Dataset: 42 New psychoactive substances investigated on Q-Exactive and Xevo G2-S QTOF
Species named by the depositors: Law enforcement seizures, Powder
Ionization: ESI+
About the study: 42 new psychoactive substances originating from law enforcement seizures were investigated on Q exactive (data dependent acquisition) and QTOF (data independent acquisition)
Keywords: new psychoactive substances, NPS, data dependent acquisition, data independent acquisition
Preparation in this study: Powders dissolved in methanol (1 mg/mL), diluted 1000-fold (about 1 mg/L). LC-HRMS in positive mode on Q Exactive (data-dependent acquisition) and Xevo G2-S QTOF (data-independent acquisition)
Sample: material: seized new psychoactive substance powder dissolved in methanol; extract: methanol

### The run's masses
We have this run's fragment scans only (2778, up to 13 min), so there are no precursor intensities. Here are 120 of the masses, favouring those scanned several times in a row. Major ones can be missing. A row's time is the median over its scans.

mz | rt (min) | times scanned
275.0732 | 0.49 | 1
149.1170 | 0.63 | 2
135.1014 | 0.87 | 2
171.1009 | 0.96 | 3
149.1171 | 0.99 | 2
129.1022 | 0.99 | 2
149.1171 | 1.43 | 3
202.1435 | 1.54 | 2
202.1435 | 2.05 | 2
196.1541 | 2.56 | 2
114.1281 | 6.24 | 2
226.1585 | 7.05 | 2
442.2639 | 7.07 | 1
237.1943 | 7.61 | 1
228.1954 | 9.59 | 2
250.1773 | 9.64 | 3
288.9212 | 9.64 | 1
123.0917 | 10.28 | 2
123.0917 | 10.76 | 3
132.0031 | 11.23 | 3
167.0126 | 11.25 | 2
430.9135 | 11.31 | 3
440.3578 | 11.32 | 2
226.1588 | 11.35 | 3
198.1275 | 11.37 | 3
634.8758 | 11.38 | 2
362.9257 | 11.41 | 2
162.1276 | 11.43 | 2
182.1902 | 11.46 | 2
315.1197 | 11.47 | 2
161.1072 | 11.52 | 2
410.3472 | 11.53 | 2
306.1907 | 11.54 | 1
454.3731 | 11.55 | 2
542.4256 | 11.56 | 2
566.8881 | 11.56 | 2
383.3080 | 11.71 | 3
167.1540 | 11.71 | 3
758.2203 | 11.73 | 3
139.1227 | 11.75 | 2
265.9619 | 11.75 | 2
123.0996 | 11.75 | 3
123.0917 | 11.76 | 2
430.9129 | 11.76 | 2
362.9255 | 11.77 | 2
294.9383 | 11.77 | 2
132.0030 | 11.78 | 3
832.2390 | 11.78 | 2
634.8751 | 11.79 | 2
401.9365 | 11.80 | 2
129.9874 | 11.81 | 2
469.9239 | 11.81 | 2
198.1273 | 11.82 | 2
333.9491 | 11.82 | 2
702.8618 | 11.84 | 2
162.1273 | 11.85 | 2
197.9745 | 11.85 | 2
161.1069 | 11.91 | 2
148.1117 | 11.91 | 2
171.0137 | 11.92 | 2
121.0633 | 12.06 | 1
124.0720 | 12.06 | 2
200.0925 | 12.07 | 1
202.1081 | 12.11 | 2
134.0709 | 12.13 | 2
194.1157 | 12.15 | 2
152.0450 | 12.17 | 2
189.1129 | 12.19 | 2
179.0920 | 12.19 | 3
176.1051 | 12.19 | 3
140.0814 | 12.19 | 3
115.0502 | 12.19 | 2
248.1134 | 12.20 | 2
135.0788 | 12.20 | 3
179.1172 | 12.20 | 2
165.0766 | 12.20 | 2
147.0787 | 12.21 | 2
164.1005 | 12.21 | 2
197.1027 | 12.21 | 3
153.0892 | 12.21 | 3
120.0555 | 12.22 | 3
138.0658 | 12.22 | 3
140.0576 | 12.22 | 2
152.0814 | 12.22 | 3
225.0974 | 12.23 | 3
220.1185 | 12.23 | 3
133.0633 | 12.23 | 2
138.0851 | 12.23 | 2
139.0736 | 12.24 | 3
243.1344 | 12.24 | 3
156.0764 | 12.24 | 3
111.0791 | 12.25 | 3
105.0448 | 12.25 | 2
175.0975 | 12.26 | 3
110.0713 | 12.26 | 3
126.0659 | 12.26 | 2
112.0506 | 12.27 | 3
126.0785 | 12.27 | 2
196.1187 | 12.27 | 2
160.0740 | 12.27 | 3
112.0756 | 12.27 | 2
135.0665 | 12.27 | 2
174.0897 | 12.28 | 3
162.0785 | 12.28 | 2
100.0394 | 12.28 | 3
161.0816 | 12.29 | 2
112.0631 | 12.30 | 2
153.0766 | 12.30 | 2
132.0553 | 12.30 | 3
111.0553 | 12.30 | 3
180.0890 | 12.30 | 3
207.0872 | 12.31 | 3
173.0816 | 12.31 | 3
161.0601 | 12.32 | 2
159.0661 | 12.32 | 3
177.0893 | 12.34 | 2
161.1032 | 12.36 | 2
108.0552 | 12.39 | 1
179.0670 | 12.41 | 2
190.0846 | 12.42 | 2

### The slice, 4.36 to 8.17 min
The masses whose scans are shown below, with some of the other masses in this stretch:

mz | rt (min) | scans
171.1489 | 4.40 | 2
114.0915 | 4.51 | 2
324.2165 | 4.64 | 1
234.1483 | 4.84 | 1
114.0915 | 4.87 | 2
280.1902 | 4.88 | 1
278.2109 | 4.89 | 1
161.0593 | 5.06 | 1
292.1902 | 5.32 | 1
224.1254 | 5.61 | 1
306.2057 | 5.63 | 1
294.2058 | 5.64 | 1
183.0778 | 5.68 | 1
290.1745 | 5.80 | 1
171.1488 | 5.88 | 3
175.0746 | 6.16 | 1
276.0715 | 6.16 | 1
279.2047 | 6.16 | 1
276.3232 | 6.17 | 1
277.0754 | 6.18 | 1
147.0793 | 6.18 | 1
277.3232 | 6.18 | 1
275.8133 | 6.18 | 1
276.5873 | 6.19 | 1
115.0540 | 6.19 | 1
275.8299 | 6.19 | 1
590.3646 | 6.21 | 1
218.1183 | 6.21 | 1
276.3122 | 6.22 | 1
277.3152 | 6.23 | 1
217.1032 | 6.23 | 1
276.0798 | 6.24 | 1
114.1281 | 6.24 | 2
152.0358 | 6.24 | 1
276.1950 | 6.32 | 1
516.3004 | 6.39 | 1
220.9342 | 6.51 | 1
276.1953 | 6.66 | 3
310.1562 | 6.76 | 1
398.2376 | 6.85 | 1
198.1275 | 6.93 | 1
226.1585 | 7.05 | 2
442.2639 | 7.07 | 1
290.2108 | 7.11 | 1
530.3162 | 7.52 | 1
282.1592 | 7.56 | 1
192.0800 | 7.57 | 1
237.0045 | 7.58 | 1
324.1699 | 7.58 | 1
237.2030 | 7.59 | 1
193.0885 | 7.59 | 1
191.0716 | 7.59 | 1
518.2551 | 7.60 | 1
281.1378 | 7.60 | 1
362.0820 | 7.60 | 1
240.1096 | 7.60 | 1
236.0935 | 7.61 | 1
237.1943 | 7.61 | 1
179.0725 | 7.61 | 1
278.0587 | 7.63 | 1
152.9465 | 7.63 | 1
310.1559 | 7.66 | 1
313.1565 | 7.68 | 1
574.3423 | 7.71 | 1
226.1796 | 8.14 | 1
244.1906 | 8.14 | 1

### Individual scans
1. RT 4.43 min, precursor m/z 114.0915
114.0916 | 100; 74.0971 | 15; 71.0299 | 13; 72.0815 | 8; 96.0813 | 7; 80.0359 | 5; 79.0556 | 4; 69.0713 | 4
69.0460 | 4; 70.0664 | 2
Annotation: C6H12NO+; most likely C6H11NO as [M+H]+. No structure assigned.
Fragment ions:
114.0916: C6H12NO+ precursor
96.0813: C6H10N+ (loss of H2O)
79.0556: C6H7+ (loss of H2O + NH3)
72.0815: C4H10N+ (loss of C2H2O)
70.0664: C4H8N+ (loss of C2H4O)
69.0713: C5H9+ (loss of CH3NO)
Chance of each structure for C6H11NO [M+H]+:
Caprolactam, OC1=NCCCCC1, p=39%
azepan-4-one, O=C1CCCNCC1, p=3%
2-Acetylpyrrolidine, CC(=O)C1CCCN1, p=3%
other, p=55%

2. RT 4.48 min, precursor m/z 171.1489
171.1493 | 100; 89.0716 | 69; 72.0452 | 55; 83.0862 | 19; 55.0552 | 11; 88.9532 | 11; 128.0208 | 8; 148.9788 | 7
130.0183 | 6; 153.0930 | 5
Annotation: C9H19N2O+; most likely C9H18N2O as [M+H]+. No structure assigned.
Fragment ions:
171.1493: C9H19N2O+ precursor
89.0716: C3H9N2O+ (loss of C6H10)
83.0862: C6H11+ (loss of C3H8N2O)
72.0452: C3H6NO+ (loss of C6H13N)
55.0552: C4H7+ (loss of C5H12N2O)
Chance of each structure for C9H18N2O [M+H]+:
3-Cyclohexyl-1,1-dimethylurea, CN(C)C(=O)NC1CCCCC1, p=49%
other, p=51%

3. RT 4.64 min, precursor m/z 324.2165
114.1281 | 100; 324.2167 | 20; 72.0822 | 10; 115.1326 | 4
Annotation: Ion formula probably C18H30NO4+.
Fragment ions:
324.2167: C18H30NO4+ precursor
114.1281: C7H16N+
72.0822: C4H10N+

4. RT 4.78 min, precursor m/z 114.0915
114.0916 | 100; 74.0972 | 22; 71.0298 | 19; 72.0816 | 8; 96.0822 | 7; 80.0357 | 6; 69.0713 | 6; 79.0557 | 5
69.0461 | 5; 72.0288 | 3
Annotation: C6H12NO+; most likely C6H11NO as [M+H]+. No structure assigned.
Fragment ions:
114.0916: C6H12NO+ precursor
96.0822: C6H10N+ (loss of H2O)
79.0557: C6H7+ (loss of H2O + NH3)
72.0816: C4H10N+ (loss of C2H2O)
69.0713: C5H9+ (loss of CH3NO)
Chance of each structure for C6H11NO [M+H]+:
Caprolactam, OC1=NCCCCC1, p=39%
azepan-4-one, O=C1CCCNCC1, p=3%
2-Acetylpyrrolidine, CC(=O)C1CCCN1, p=3%
other, p=55%

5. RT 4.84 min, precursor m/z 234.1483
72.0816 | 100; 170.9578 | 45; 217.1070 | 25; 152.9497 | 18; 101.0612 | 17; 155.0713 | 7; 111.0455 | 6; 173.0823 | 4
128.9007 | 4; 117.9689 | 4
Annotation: Low-mass fragments fit 111.0455 C6H7O2+, 101.0612 C5H9O2+, 72.0816 C4H10N+.

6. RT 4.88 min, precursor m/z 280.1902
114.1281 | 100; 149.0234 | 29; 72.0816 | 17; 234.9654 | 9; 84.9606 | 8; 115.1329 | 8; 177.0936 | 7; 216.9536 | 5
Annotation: C16H26NO3+; most likely C16H25NO3 as [M+H]+. No structure assigned.
Fragment ions:
149.0234: C8H5O3+
114.1281: C7H16N+ (loss of C9H10O3)
72.0816: C4H10N+

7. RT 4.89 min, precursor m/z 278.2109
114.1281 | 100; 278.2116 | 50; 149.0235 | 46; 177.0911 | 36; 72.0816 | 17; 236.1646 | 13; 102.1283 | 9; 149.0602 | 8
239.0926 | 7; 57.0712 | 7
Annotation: C17H28NO2+; most likely C17H27NO2 as [M+H]+. No structure assigned.
Fragment ions:
278.2116: C17H28NO2+ precursor
236.1646: C14H22NO2+ (loss of C3H6)
177.0911: C11H13O2+ (loss of C6H15N)
149.0602: C9H9O2+ (loss of C8H19N)
114.1281: C7H16N+ (loss of C10H12O2)
102.1283: C6H16N+ (loss of C11H12O2)
72.0816: C4H10N+
57.0712: C4H9+

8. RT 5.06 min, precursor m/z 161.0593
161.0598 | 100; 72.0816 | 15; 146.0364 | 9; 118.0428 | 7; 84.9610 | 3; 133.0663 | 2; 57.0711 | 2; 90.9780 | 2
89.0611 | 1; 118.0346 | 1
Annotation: Ion formula probably C10H9O2+. This spectrum alone may not be enough to confirm it.

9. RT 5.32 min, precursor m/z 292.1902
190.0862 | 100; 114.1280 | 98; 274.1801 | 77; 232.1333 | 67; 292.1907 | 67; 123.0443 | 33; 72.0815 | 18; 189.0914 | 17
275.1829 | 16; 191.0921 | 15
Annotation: C17H26NO3+; most likely C17H25NO3 as [M+H]+. No structure assigned.
Fragment ions:
292.1907: C17H26NO3+ precursor
274.1801: C17H24NO2+ (loss of H2O)
232.1333: C14H18NO2+ (loss of C3H8O)
190.0862: C11H12NO2+ (loss of C6H14O)
189.0914: C12H13O2+ (loss of C5H13NO)
123.0443: C7H7O2+ (loss of C10H19NO)
114.1280: C7H16N+ (loss of C10H10O3)
72.0815: C4H10N+

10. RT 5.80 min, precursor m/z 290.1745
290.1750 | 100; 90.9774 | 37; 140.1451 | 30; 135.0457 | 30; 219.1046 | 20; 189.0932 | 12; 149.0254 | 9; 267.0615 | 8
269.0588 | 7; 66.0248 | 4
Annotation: The ion is C17H24NO3+. Likely class: Benzodioxoles.
Fragment ions:
290.1750: C17H24NO3+ precursor
189.0932: C12H13O2+ (loss of C5H11NO)
149.0254: C8H5O3+ (loss of C9H19N)
140.1451: C9H18N+ (loss of C8H6O3)
135.0457: C8H7O2+ (loss of C9H17NO)

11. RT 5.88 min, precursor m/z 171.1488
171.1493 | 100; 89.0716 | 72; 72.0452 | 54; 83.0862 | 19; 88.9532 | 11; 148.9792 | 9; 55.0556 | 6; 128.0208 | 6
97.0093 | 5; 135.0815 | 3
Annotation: C9H19N2O+; most likely C9H18N2O as [M+H]+. No structure assigned.
Fragment ions:
171.1493: C9H19N2O+ precursor
89.0716: C3H9N2O+ (loss of C6H10)
83.0862: C6H11+ (loss of C3H8N2O)
72.0452: C3H6NO+ (loss of C6H13N)
55.0556: C4H7+ (loss of C5H12N2O)
Chance of each structure for C9H18N2O [M+H]+:
3-Cyclohexyl-1,1-dimethylurea, CN(C)C(=O)NC1CCCCC1, p=49%
other, p=51%

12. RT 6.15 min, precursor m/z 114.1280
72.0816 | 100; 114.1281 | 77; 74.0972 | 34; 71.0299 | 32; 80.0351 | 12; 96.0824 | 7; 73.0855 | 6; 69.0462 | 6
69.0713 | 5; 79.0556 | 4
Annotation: C7H16N+; most likely C7H15N as [M+H]+. No structure assigned.
Fragment ions:
114.1281: C7H16N+ precursor
74.0972: C4H12N+ (loss of C3H4)
72.0816: C4H10N+ (loss of C3H6)
69.0713: C5H9+ (loss of C2H7N)

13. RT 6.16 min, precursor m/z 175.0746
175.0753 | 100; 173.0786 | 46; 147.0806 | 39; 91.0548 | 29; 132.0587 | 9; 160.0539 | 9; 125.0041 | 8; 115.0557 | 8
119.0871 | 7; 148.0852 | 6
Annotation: The ion is C11H11O2+.
Fragment ions:
175.0753: C11H11O2+ precursor
147.0806: C10H11O+ (loss of CO)
119.0871: C9H11+ (loss of C2O2)
115.0557: C9H7+ (loss of C2H4O2)
91.0548: C7H7+ (loss of C4H4O2)

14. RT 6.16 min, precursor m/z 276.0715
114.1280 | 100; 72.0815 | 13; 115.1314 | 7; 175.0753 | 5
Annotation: Low-mass fragments fit 72.0815 C4H10N+. Candidate ion formulas, none certain: C11H18NO3S2+, score 0.41.

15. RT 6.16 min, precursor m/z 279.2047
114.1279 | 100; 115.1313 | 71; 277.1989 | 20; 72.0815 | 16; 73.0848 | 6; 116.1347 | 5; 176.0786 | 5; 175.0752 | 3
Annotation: Low-mass fragments fit 114.1279 C7H16N+, 72.0815 C4H10N+.

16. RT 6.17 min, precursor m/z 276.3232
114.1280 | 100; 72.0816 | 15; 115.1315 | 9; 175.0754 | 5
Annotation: Low-mass fragments fit 72.0816 C4H10N+.

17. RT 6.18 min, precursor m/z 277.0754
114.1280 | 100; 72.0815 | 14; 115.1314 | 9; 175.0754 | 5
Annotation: Low-mass fragments fit 72.0815 C4H10N+.

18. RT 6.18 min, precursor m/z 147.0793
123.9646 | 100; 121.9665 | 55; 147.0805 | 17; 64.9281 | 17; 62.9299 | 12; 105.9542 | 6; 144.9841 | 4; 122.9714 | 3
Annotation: Ion formula probably C10H11O+. Possibly formed in the source. Some main peaks are unassigned, so the spectrum may be mixed.

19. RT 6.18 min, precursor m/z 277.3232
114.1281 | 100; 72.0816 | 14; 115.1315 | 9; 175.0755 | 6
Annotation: Low-mass fragments fit 72.0816 C4H10N+.

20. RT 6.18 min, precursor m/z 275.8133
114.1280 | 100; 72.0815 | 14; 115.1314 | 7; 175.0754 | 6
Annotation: Low-mass fragments fit 72.0815 C4H10N+.

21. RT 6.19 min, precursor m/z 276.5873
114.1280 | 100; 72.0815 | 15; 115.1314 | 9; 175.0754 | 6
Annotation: Low-mass fragments fit 72.0815 C4H10N+.

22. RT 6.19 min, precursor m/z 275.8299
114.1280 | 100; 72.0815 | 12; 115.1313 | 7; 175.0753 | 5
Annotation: Low-mass fragments fit 72.0815 C4H10N+.

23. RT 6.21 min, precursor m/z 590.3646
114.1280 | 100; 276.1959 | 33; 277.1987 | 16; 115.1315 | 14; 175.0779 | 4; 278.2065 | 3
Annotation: Low-mass fragments fit 114.1280 C7H16N+. Candidate ion formulas, none certain: C26H57NO11P+, score 0.16.

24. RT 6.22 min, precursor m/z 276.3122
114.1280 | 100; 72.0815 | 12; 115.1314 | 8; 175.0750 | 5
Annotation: Low-mass fragments fit 72.0815 C4H10N+.

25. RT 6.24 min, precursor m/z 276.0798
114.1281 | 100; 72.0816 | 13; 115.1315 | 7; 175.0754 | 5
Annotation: Low-mass fragments fit 72.0816 C4H10N+.

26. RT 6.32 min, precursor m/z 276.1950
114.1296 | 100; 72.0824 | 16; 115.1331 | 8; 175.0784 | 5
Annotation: The ion is C17H26NO2+.
Fragment ions:
114.1296: C7H16N+ (loss of C10H10O2)
72.0824: C4H10N+
Chance of each structure for C17H25NO2 [M+H]+:
5-MeO-DiBF, COc1ccc2occ(CCN(C(C)C)C(C)C)c2c1, p=10%
other, p=90%

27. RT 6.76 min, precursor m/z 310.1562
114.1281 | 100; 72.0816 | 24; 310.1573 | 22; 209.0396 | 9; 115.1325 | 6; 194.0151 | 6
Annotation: Low-mass fragments fit 114.1281 C7H16N+, 72.0816 C4H10N+. Candidate ion formulas, none certain: C23H20N+, score 0.09.

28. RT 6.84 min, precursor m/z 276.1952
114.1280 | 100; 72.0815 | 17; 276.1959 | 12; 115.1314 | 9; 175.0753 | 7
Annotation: The ion is C17H26NO2+.
Fragment ions:
276.1959: C17H26NO2+ precursor
175.0753: C11H11O2+ (loss of C6H15N)
114.1280: C7H16N+ (loss of C10H10O2)
72.0815: C4H10N+
Chance of each structure for C17H25NO2 [M+H]+:
5-MeO-DiBF, COc1ccc2occ(CCN(C(C)C)C(C)C)c2c1, p=10%
other, p=90%

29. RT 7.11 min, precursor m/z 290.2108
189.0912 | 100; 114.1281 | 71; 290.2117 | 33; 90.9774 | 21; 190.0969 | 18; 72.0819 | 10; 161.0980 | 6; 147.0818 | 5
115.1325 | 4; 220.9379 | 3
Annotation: Ion formula probably C18H28NO2+.
Fragment ions:
290.2117: C18H28NO2+ precursor
189.0912: C12H13O2+ (loss of C6H15N)
161.0980: C11H13O+ (loss of C7H15NO)
147.0818: C10H11O+ (loss of C8H17NO)
114.1281: C7H16N+ (loss of C11H12O2)
72.0819: C4H10N+

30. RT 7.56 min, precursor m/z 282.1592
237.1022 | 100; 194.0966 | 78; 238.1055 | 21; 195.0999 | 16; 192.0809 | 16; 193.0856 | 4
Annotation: C17H20N3O+; most likely C17H19N3O as [M+H]+. No structure assigned. Likely class: Benzazepines.
Fragment ions:
237.1022: C15H13N2O+ (loss of C2H7N)
194.0966: C14H12N+ (loss of C3H8N2O)
192.0809: C14H10N+ (loss of C3H10N2O)
Chance of each structure for C17H19N3O [M+H]+:
CN(C)C1Cc2ccccc2N(C(N)=O)c2ccccc21 (in silico), p=14%
other, p=86%

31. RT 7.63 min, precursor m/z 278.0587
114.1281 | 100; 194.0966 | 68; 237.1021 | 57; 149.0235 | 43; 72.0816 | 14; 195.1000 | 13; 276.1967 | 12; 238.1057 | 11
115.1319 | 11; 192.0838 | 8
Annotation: Low-mass fragments fit 72.0816 C4H10N+.

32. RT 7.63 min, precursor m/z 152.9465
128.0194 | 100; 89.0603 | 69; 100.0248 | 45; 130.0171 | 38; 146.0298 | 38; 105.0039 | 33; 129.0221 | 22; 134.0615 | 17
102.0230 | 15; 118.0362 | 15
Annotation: No confident match or formula.

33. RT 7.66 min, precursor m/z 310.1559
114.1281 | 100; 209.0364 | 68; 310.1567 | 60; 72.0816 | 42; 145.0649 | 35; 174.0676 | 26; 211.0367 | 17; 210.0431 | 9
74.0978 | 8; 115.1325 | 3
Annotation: Candidate ion formulas, none certain: C18H20N3O2+, score 0.86. Top candidate: [M+H]+ of C18H19N3O2. Assuming C18H20N3O2+: fragments: 174.0676 C9H8N3O+, 145.0649 C10H9O+, 74.0978 C4H12N+, 72.0816 C4H10N+.

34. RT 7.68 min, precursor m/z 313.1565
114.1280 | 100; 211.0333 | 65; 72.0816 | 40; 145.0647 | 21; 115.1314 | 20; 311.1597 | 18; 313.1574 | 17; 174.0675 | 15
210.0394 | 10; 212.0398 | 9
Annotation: Low-mass fragments fit 114.1280 C7H16N+, 72.0816 C4H10N+.

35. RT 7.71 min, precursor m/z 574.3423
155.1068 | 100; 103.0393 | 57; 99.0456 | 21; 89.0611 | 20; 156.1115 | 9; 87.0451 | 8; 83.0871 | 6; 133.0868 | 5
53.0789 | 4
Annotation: C25H52NO13+; most likely C25H48O13 as [M+NH4]+. No structure assigned. Likely class: Carboxylic acids and derivatives.
Fragment ions:
155.1068: C9H15O2+
133.0868: C6H13O3+
103.0393: C4H7O3+
99.0456: C5H7O2+
89.0611: C4H9O2+
87.0451: C4H7O2+
83.0871: C6H11+

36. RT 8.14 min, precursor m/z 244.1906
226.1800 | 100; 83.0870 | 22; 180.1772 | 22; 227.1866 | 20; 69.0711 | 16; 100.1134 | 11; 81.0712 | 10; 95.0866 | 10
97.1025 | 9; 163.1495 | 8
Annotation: C13H26NO3+; most likely C13H25NO3 as [M+H]+. No structure assigned. Likely class: Fatty Acyls.
Fragment ions:
226.1800: C13H24NO2+ (loss of H2O)
163.1495: C12H19+
100.1134: C6H14N+ (loss of C7H12O3)
97.1025: C7H13+ (loss of C6H13NO3)
95.0866: C7H11+ (loss of C6H15NO3)
83.0870: C6H11+ (loss of C7H15NO3)
81.0712: C6H9+ (loss of C7H17NO3)
69.0711: C5H9+ (loss of C8H17NO3)
Chance of each structure for C13H25NO3 [M+H]+:
13-amino-13-oxotridecanoic acid, NC(=O)CCCCCCCCCCCC(=O)O (in silico), p=21%
other, p=79%

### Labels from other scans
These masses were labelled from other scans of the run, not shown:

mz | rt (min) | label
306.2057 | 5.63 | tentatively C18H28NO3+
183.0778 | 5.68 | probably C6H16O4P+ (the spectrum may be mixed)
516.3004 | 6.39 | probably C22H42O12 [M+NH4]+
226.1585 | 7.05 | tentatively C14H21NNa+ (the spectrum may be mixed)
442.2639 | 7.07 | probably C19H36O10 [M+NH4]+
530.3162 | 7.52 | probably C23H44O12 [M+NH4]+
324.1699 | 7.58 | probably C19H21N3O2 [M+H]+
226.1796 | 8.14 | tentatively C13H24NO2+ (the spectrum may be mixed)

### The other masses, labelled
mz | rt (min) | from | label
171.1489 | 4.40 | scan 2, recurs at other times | probably C9H18N2O [M+H]+ (perhaps background, or a peak's tail)
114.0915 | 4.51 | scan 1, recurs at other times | probably C6H11NO [M+H]+ (perhaps background, or a peak's tail)
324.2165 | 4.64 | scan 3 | tentatively C18H30NO4+
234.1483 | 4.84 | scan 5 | not assigned
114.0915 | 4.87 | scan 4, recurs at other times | probably C6H11NO [M+H]+ (perhaps background, or a peak's tail)
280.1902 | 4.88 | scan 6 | probably C16H25NO3 [M+H]+
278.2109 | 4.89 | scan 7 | probably C17H27NO2 [M+H]+
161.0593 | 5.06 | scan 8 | tentatively C10H9O2+
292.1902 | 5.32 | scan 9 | probably C17H25NO3 [M+H]+
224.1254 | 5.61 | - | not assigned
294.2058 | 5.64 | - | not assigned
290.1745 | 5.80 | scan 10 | C17H24NO3+
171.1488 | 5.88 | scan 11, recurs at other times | probably C9H18N2O [M+H]+ (perhaps background, or a peak's tail)
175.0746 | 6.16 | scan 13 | C11H11O2+
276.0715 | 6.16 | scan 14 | not assigned
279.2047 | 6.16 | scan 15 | not assigned
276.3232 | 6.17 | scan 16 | not assigned
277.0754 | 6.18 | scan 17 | not assigned
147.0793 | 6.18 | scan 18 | tentatively C10H11O+ (the spectrum may be mixed)
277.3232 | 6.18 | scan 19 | not assigned
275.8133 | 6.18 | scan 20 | not assigned
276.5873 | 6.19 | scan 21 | not assigned
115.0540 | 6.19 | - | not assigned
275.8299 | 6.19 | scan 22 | not assigned
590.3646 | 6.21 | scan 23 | not assigned
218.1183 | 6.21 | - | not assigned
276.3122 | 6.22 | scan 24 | not assigned
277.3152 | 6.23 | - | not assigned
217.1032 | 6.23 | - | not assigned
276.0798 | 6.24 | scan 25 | not assigned
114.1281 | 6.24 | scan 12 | probably C7H15N [M+H]+
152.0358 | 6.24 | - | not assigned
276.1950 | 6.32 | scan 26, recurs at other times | C17H26NO2+ (perhaps background, or a peak's tail)
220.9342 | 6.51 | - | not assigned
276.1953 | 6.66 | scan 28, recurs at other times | C17H26NO2+ (perhaps background, or a peak's tail)
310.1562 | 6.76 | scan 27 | not assigned
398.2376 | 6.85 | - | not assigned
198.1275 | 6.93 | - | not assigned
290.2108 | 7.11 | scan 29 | tentatively C18H28NO2+
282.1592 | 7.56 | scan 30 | probably C17H19N3O [M+H]+
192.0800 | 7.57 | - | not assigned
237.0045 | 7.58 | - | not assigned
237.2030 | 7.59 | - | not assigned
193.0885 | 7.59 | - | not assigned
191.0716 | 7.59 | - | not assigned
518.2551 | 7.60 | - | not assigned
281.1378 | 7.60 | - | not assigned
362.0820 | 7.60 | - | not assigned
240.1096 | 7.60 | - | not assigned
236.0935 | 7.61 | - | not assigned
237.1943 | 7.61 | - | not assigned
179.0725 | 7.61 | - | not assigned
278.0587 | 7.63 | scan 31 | not assigned
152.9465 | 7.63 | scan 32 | not assigned
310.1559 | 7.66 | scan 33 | not assigned
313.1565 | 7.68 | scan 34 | not assigned
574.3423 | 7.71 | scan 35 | probably C25H48O13 [M+NH4]+
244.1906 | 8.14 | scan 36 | probably C13H25NO3 [M+H]+